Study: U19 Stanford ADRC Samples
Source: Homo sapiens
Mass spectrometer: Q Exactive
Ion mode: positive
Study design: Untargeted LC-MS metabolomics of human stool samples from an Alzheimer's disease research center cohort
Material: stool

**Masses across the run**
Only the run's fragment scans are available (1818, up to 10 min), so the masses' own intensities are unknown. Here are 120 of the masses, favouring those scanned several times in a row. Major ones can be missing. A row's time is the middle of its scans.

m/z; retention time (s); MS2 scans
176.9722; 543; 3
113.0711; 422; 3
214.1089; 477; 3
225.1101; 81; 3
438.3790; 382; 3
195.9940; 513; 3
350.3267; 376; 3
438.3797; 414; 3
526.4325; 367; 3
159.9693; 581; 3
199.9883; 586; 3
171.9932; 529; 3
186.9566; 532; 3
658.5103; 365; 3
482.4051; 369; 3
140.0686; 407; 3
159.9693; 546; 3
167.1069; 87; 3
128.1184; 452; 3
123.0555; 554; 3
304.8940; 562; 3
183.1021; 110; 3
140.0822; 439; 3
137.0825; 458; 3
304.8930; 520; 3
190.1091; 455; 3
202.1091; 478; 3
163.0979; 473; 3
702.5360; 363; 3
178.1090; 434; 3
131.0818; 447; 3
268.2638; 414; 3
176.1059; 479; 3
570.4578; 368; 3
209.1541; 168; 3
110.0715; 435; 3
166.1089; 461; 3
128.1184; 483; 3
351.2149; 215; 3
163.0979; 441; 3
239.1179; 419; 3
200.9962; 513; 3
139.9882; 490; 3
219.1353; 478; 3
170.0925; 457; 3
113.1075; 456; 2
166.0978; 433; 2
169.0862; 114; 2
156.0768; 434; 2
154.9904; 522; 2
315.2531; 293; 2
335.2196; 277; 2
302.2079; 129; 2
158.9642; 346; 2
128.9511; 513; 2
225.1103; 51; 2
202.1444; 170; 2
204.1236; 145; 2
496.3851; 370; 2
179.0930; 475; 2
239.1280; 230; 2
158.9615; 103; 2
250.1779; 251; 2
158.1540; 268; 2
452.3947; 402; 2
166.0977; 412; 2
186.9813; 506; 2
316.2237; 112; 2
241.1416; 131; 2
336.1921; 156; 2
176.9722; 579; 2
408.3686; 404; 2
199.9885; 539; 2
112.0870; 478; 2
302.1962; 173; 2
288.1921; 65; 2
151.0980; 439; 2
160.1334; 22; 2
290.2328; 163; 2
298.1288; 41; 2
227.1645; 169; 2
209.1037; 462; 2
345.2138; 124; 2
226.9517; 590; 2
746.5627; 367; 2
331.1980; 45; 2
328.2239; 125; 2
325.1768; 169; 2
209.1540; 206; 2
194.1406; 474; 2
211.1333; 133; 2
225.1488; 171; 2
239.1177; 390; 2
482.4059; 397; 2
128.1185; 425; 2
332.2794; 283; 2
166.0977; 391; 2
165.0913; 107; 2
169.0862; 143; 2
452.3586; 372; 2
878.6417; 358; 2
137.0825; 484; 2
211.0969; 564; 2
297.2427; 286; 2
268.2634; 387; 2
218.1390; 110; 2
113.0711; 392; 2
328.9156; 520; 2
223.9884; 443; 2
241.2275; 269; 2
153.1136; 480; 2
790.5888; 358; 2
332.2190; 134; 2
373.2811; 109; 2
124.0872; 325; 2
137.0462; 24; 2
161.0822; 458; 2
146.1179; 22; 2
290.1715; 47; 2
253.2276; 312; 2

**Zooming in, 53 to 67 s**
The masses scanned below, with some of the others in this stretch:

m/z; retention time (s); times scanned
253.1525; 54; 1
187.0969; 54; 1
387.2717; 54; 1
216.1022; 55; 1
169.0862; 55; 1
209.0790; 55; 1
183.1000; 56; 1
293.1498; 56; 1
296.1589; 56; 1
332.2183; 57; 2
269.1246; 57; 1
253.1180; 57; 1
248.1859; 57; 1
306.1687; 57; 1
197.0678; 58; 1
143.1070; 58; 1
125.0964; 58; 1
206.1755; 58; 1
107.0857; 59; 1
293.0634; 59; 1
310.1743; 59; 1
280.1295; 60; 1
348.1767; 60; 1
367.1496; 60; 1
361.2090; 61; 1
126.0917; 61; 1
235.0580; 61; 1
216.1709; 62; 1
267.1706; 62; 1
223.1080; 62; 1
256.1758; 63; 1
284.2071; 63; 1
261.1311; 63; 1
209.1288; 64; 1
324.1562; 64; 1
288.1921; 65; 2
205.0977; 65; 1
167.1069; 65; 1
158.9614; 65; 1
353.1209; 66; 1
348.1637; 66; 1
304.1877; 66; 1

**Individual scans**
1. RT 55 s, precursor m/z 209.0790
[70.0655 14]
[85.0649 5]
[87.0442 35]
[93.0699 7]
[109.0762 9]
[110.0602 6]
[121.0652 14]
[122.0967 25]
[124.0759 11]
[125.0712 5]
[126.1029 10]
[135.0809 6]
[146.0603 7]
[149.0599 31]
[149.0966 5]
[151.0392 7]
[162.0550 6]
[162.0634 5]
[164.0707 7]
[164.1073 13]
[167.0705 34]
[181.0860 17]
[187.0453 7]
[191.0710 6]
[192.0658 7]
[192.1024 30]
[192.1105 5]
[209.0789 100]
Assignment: Small ions: 126.1029 C6H12N3+, 93.0699 C7H9+, 87.0442 C4H7O2+, 85.0649 C5H9O+, 70.0655 C4H8N+.

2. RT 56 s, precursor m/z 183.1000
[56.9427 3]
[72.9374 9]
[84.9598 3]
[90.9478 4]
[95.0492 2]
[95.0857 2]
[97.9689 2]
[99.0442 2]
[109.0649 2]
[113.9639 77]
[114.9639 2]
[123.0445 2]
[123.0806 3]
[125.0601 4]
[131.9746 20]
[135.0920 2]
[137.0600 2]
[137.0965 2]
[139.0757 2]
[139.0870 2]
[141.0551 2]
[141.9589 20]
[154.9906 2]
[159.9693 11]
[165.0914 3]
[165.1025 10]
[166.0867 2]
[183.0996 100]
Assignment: Likely inorganic or metal-containing ion. Estimated probability 0.80.

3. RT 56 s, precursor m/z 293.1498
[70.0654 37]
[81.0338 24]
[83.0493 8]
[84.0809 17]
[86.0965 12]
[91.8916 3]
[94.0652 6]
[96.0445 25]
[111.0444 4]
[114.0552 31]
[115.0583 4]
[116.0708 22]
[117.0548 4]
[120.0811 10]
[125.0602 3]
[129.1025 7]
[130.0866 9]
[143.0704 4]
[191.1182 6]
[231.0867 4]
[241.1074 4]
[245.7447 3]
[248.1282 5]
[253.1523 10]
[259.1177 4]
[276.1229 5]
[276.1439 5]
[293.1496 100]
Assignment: Best ion formula, uncertain: C15H21N2O4+. The call may need more than this one scan. Estimated probability 0.60.
Peaks:
70.0654 C4H8N+
81.0338 C5H5O+
83.0493 C5H7O+
84.0809 C5H10N+
86.0965 C5H12N+
94.0652 C6H8N+
96.0445 C5H6NO+
111.0444 C6H7O2+
114.0552 C5H8NO2+
116.0708 C5H10NO2+
117.0548 C5H9O3+
120.0811 C8H10N+
125.0602 C7H9O2+
129.1025 C6H13N2O+
130.0866 C6H12NO2+
143.0704 C7H11O3+
191.1182 C11H15N2O+
248.1282 C14H18NO3+ (loss of CH3NO)
276.1229 C15H18NO4+ (loss of NH3)
293.1496 precursor

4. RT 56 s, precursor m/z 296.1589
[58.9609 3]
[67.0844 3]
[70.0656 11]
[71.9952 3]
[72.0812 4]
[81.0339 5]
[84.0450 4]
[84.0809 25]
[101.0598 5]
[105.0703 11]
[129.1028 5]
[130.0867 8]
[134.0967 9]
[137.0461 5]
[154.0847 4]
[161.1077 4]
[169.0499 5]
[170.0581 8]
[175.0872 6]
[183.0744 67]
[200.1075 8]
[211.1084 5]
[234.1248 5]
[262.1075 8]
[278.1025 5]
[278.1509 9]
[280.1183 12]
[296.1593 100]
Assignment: Best ion formula, uncertain: C12H23N3NaO4+. This ion alone may not settle the call. Estimated probability 0.74.
Peaks:
70.0656 C4H8N+
72.0812 C4H10N+
81.0339 C5H5O+
84.0450 C4H6NO+
84.0809 C5H10N+
101.0598 C5H9O2+
105.0703 C8H9+
129.1028 C6H13N2O+
130.0867 C6H12NO2+
134.0967 C9H12N+
154.0847 C6H13NNaO2+
161.1077 C10H13N2+
169.0499 C8H9O4+
175.0872 C10H11N2O+
183.0744 C6H12N2NaO3+
211.1084 C10H15N2O3+
296.1593 precursor

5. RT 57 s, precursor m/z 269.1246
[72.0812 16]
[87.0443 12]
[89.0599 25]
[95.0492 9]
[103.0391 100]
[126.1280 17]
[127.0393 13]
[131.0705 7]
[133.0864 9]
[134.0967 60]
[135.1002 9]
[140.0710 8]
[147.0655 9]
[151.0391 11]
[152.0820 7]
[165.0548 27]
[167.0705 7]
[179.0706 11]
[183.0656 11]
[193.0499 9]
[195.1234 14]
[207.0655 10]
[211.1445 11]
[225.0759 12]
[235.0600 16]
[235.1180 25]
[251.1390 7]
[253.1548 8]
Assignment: Neutral losses: C2H2O3 to 195.1234. Small ions: 152.0820 C7H10N3O+, 147.0655 C6H11O4+, 140.0710 C7H10NO2+, 134.0967 C9H12N+, 133.0864 C6H13O3+, 131.0705 C6H11O3+, 126.1280 C8H16N+, 103.0391 C4H7O3+, 95.0492 C6H7O+, 89.0599 C4H9O2+, 87.0443 C4H7O2+, 72.0812 C4H10N+. Candidate ion formulas, none certain: C11H17N4O4+ 0.34.

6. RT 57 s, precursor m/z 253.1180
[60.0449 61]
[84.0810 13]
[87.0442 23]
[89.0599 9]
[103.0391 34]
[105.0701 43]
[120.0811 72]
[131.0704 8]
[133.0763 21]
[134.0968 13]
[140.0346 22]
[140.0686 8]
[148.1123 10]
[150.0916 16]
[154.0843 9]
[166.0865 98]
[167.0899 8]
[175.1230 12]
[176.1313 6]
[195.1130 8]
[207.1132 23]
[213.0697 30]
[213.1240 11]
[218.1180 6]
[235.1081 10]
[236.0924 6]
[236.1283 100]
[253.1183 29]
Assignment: Ion formula C12H17N2O4+; adduct and structure open. Estimated probability 1.00. Likely class: Carboxylic acids and derivatives.
Peaks:
60.0449 C2H6NO+
84.0810 C5H10N+
87.0442 C4H7O2+
89.0599 C4H9O2+
103.0391 C4H7O3+
105.0701 C8H9+
120.0811 C8H10N+
131.0704 C6H11O3+
133.0763 C8H9N2+
134.0968 C9H12N+
140.0346 C6H6NO3+
148.1123 C10H14N+
150.0916 C9H12NO+
166.0865 C9H12NO2+ (loss of C3H5NO2)
175.1230 C11H15N2+ (loss of CH2O4)
195.1130 C10H15N2O2+ (loss of C2H2O2)
207.1132 C11H15N2O2+ (loss of CH2O2)
235.1081 C12H15N2O3+ (loss of H2O)
236.0924 C12H14NO4+ (loss of NH3)
253.1183 precursor

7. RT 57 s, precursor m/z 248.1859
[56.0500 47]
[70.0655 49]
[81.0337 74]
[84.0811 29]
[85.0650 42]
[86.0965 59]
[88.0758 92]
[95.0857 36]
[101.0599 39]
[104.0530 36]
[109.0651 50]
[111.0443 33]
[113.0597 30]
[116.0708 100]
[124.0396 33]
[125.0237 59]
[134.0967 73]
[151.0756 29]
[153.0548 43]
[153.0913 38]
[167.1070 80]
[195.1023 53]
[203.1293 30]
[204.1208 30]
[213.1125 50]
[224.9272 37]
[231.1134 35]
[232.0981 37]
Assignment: C12H26NO4+; most likely C12H25NO4 as [M+H]+. No structure assigned. Estimated probability 0.81.
Peaks:
56.0500 C3H6N+
70.0655 C4H8N+
81.0337 C5H5O+
84.0811 C5H10N+
85.0650 C5H9O+
86.0965 C5H12N+
88.0758 C4H10NO+
95.0857 C7H11+
101.0599 C5H9O2+
109.0651 C7H9O+
111.0443 C6H7O2+
113.0597 C6H9O2+
116.0708 C5H10NO2+
134.0967 C9H12N+
153.0913 C9H13O2+
167.1070 C10H15O2+

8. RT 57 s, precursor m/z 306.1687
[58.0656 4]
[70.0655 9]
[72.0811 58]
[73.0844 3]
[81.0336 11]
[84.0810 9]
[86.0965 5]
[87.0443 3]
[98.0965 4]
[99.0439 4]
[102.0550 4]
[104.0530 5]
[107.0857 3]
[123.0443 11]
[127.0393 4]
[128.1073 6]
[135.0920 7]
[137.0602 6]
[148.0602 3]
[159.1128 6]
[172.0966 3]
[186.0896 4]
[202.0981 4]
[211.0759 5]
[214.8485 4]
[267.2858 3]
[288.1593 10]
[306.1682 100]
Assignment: Neutral losses: H2O to 288.1593. Small ions: 159.1128 C7H15N2O2+, 137.0602 C8H9O2+, 135.0920 C8H11N2+, 128.1073 C7H14NO+, 127.0393 C6H7O3+, 123.0443 C7H7O2+, 107.0857 C8H11+, 102.0550 C4H8NO2+, 98.0965 C6H12N+, 87.0443 C4H7O2+, 86.0965 C5H12N+, 84.0810 C5H10N+, 81.0336 C5H5O+, 72.0811 C4H10N+, 70.0655 C4H8N+, 58.0656 C3H8N+.

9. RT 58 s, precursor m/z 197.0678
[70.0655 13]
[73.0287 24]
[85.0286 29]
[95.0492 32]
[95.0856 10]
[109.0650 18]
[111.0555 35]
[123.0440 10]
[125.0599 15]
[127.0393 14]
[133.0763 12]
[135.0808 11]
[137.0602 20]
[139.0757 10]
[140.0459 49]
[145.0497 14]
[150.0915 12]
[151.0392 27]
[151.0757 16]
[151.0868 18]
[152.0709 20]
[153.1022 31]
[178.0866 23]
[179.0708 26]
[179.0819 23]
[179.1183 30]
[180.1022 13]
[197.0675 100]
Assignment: Small ions: 152.0709 C8H10NO2+, 145.0497 C6H9O4+, 140.0459 C5H6N3O2+, 137.0602 C8H9O2+, 133.0763 C8H9N2+, 127.0393 C6H7O3+, 125.0599 C7H9O2+, 123.0440 C7H7O2+, 111.0555 C5H7N2O+, 95.0492 C6H7O+, 73.0287 C3H5O2+, 70.0655 C4H8N+.

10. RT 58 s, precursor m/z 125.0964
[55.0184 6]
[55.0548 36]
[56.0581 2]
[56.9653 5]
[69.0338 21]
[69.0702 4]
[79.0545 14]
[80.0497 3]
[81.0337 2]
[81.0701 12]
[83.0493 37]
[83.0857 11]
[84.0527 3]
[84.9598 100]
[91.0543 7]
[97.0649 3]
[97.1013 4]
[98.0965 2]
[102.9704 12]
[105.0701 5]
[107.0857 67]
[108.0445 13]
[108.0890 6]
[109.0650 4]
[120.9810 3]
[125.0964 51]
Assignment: C8H13O+; most likely C8H12O as [M+H]+. No structure assigned. Estimated probability 0.76.
Peaks:
55.0184 C3H3O+ (loss of C5H10)
55.0548 C4H7+ (loss of C4H6O)
69.0338 C4H5O+ (loss of C4H8)
79.0545 C6H7+ (loss of C2H6O)
81.0701 C6H9+ (loss of C2H4O)
83.0493 C5H7O+ (loss of C3H6)
83.0857 C6H11+ (loss of C2H2O)
91.0543 C7H7+
97.1013 C7H13+ (loss of CO)
107.0857 C8H11+ (loss of H2O)
125.0964 precursor
Candidates for C8H12O [M+H]+, with the chance of each:
4% 3,5-Dimethyl-2-cyclohexen-1-one, CC1=CC(=O)CC(C)C1
4% 3,4-dimethylcyclohex-2-en-1-one, CC1=CC(=O)CCC1C
4% 2,5-dimethylcyclohex-2-en-1-one, CC1=CCC(C)CC1=O
88% none of these

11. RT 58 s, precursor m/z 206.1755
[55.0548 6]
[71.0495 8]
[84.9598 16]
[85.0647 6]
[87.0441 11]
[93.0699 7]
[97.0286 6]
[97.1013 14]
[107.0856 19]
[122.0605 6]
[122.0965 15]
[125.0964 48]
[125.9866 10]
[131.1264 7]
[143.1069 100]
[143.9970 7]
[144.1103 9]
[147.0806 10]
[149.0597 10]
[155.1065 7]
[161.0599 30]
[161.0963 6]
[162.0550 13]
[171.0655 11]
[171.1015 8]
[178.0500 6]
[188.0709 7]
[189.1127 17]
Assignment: C10H24NO3+; most likely C10H20O3 as [M+NH4]+. No structure assigned. Estimated probability 0.84.
Peaks:
55.0548 C4H7+
71.0495 C4H7O+
85.0647 C5H9O+
87.0441 C4H7O2+
93.0699 C7H9+
97.1013 C7H13+
107.0856 C8H11+
125.0964 C8H13O+
143.1069 C8H15O2+

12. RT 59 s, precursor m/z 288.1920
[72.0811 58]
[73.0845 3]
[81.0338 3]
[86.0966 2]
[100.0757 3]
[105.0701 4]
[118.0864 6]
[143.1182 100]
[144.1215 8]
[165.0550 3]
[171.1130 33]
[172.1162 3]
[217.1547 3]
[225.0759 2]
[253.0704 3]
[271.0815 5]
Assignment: Tentatively Ala-Val-Val, CC(N)C(=O)NC(C(=O)NC(C(=O)O)C(C)C)C(C)C or a related isomer (C13H25N3O4, [M+H]+). Estimated probability 0.63.
Peaks:
72.0811 C4H10N+
105.0701 C8H9+
118.0864 C5H12NO2+
143.1182 C7H15N2O+
171.1130 C8H15N2O2+

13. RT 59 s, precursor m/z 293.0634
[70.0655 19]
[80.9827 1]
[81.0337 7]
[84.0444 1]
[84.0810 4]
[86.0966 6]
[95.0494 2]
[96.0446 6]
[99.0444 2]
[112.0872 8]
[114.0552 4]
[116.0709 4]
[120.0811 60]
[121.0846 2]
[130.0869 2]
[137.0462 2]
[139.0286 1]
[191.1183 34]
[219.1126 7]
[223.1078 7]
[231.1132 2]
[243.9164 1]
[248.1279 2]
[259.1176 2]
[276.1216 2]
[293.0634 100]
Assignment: Small ions: 116.0709 C5H10NO2+, 114.0552 C5H8NO2+, 112.0872 C5H10N3+, 96.0446 C5H6NO+, 86.0966 C5H12N+, 84.0810 C5H10N+, 81.0337 C5H5O+, 70.0655 C4H8N+.

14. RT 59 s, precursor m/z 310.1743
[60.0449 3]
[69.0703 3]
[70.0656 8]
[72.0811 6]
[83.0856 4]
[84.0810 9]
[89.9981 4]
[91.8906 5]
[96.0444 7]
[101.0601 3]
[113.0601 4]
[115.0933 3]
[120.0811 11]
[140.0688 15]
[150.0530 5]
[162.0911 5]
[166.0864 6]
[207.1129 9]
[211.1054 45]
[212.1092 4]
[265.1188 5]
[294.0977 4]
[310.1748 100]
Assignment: Tentatively Ala-Val-Val, CC(N)C(=O)NC(C(=O)NC(C(=O)O)C(C)C)C(C)C or a related isomer (C13H25N3O4, [M+Na]+). This ion alone may not settle the call. Estimated probability 0.57.
Peaks:
60.0449 C2H6NO+
69.0703 C5H9+
70.0656 C4H8N+
72.0811 C4H10N+
83.0856 C6H11+
84.0810 C5H10N+
96.0444 C5H6NO+
101.0601 C5H9O2+
113.0601 C6H9O2+
120.0811 C8H10N+
140.0688 C5H11NNaO2+
150.0530 C6H9NNaO2+
162.0911 C10H12NO+
166.0864 C9H12NO2+
207.1129 C11H15N2O2+
211.1054 C8H16N2NaO3+ (loss of C5H9NO)
310.1748 precursor

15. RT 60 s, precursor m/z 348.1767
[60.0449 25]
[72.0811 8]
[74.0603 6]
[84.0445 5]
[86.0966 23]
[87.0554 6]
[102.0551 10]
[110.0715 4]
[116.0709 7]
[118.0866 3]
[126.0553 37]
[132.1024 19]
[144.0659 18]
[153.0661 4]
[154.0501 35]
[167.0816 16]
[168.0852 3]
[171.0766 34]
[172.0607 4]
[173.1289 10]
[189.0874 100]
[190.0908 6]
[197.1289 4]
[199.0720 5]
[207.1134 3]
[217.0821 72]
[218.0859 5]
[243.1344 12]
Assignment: C14H26N3O7+; most likely C14H25N3O7 as [M+H]+. No structure assigned. Estimated probability 0.99. Likely class: Carboxylic acids and derivatives.
Peaks:
60.0449 C2H6NO+
72.0811 C4H10N+
74.0603 C3H8NO+
84.0445 C4H6NO+
86.0966 C5H12N+
87.0554 C3H7N2O+
102.0551 C4H8NO2+
116.0709 C5H10NO2+
126.0553 C6H8NO2+
132.1024 C6H14NO2+
144.0659 C6H10NO3+
154.0501 C7H8NO3+
167.0816 C8H11N2O2+
171.0766 C7H11N2O3+
172.0607 C7H10NO4+
173.1289 C8H17N2O2+
189.0874 C7H13N2O4+
199.0720 C8H11N2O4+
217.0821 C8H13N2O5+
243.1344 C11H19N2O4+
Candidates for C14H25N3O7 [M+H]+, with the chance of each:
24% Ser-Glu-Leu, CC(C)CC(NC(=O)C(CCC(=O)O)NC(=O)C(N)CO)C(=O)O
7% Ser-Glu-Ile, CCC(C)C(NC(=O)C(CCC(=O)O)NC(=O)C(N)CO)C(=O)O
69% none of these

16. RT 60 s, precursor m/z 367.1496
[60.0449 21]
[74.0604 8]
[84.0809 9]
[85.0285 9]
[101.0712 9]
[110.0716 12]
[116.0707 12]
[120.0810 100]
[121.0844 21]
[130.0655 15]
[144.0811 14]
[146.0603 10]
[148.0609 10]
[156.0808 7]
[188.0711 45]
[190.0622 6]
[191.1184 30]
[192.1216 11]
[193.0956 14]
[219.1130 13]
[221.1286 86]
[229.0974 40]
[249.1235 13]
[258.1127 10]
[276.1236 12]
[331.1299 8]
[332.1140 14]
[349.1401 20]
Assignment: Tentatively 1-beta-D-Glucopyranosyl-L-tryptophan, NC(Cc1cn(C2OC(CO)C(O)C(O)C2O)c2ccccc12)C(=O)O (C17H22N2O7, [M+H]+). A better scan would help confirm this. Estimated probability 0.54.
Peaks:
60.0449 C2H6NO+
74.0604 C3H8NO+
84.0809 C5H10N+
85.0285 C4H5O2+
101.0712 C4H9N2O+
116.0707 C5H10NO2+
120.0810 C8H10N+
130.0655 C9H8N+
144.0811 C10H10N+
146.0603 C9H8NO+
148.0609 C5H10NO4+
156.0808 C11H10N+
188.0711 C11H10NO2+
191.1184 C11H15N2O+
219.1130 C12H15N2O2+
221.1286 C12H17N2O2+
229.0974 C13H13N2O2+
249.1235 C13H17N2O3+
258.1127 C15H16NO3+
276.1236 C15H18NO4+ (loss of C2H5NO3)
331.1299 C17H19N2O5+ (loss of 2 H2O)
332.1140 C17H18NO6+ (loss of H2O + NH3)
349.1401 C17H21N2O6+ (loss of H2O)
Candidates for C17H22N2O7 [M+H]+, with the chance of each:
54% 1-beta-D-Glucopyranosyl-L-tryptophan, NC(Cc1cn(C2OC(CO)C(O)C(O)C2O)c2ccccc12)C(=O)O
7% Tryptophan 2-C-mannoside, NC(Cc1c(C2OC(CO)C(O)C(O)C2O)[nH]c2ccccc12)C(=O)O
39% none of these

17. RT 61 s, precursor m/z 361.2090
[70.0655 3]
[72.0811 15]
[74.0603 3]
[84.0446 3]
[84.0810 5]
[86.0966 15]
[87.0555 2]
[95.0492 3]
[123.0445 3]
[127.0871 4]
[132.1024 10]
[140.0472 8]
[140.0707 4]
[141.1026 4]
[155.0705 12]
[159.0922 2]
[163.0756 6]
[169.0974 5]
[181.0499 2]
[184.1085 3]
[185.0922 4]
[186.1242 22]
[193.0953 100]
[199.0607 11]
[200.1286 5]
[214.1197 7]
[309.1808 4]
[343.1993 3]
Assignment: Candidate ion formulas, none certain: C15H29N4O6+ 0.73. Top candidate: [M+H]+ of C15H28N4O6. Under C15H29N4O6+: assigned ions: 214.1197 C9H16N3O3+, 200.1286 C10H18NO3+, 199.0607 C9H11O5+, 186.1242 C8H16N3O2+, 169.0974 C8H13N2O2+, 163.0756 C10H11O2+, 155.0705 C8H11O3+, 141.1026 C7H13N2O+, 132.1024 C6H14NO2+, 127.0871 C6H11N2O+, 86.0966 C5H12N+, 84.0810 C5H10N+, 72.0811 C4H10N+.

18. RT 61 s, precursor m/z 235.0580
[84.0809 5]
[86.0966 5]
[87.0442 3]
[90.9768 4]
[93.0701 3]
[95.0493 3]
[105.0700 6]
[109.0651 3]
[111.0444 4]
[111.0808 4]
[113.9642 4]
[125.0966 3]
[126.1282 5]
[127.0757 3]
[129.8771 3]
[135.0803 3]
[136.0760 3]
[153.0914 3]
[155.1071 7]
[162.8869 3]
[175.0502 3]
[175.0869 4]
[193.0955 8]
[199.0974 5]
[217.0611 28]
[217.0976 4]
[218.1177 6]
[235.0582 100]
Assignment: Small ions: 127.0757 C7H11O2+, 111.0808 C7H11O+, 111.0444 C6H7O2+, 109.0651 C7H9O+, 105.0700 C8H9+, 95.0493 C6H7O+, 93.0701 C7H9+, 87.0442 C4H7O2+, 86.0966 C5H12N+, 84.0809 C5H10N+.

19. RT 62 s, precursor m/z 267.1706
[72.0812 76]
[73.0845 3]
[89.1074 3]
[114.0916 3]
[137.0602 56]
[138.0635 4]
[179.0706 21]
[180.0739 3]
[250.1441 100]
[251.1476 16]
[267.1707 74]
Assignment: Likely COc1cc(CCC(=O)NCCCCN)ccc1O (C14H22N2O3, [M+H]+). Estimated probability 0.77. Likely class: Phenols.
Peaks:
72.0812 C4H10N+ from *CCCCN
137.0602 C8H9O2+ from *Cc1ccc(O)c(OC)c1
179.0706 C10H11O3+ from *C(=O)CCc1ccc(O)c(OC)c1
250.1441 C14H20NO3+ (loss of NH3)
267.1707 precursor
Candidates for C14H22N2O3 [M+H]+, with the chance of each:
77% COc1cc(CCC(=O)NCCCCN)ccc1O
23% none of these

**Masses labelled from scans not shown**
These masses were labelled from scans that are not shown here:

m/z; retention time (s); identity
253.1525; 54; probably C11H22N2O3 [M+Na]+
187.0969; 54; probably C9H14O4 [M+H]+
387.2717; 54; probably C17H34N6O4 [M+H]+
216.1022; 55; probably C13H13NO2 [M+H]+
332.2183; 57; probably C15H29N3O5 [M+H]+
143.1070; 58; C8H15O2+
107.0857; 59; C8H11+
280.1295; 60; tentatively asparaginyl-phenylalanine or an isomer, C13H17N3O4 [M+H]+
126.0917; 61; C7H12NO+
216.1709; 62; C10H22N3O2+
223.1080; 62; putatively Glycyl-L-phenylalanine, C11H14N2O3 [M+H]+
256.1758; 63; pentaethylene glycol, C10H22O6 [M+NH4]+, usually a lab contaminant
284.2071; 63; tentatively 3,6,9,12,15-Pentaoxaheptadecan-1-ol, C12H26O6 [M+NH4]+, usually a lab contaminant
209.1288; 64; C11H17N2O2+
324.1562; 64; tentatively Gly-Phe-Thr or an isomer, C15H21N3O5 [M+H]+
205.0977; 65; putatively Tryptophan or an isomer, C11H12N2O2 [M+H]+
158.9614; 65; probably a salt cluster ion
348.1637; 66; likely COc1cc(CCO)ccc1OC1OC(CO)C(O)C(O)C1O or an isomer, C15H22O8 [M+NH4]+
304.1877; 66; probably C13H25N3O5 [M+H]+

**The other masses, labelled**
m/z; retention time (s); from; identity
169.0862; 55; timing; probably [M+H-H2O]+ of the molecule that gives 187.0969 (C9H14O4)
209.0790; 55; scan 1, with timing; probably [M+Na]+ of the molecule that gives 187.0969 (C9H14O4)
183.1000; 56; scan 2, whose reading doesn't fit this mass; no label
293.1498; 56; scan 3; tentatively C15H21N2O4+
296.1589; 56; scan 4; tentatively C12H23N3NaO4+
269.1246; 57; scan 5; no label
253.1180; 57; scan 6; C12H17N2O4+
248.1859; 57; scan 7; probably C12H25NO4 [M+H]+
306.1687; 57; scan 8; no label
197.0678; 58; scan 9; no label
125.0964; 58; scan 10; probably C8H12O [M+H]+
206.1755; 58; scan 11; probably C10H20O3 [M+NH4]+
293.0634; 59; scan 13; no label
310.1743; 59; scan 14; tentatively Ala-Val-Val or an isomer, C13H25N3O4 [M+Na]+
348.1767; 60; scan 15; probably C14H25N3O7 [M+H]+
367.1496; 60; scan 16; tentatively 1-beta-D-Glucopyranosyl-L-tryptophan, C17H22N2O7 [M+H]+
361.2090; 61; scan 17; no label
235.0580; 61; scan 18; no label
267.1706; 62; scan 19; likely COc1cc(CCC(=O)NCCCCN)ccc1O, C14H22N2O3 [M+H]+
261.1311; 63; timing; probably [M+Na]+ of the molecule that gives 256.1758 (pentaethylene glycol), usually a lab contaminant
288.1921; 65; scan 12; tentatively Ala-Val-Val or an isomer, C13H25N3O4 [M+H]+
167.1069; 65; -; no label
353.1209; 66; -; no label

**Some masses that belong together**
- At 54 s, 3 masses probably come from one molecule, C9H14O4: 187.0969 [M+H]+, 209.0790 [M+Na]+ and 169.0862 [M+H-H2O]+.
- At 63 s, 2 masses probably come from one molecule, pentaethylene glycol (C10H22O6), usually a lab contaminant: 256.1758 [M+NH4]+ and 261.1311 [M+Na]+.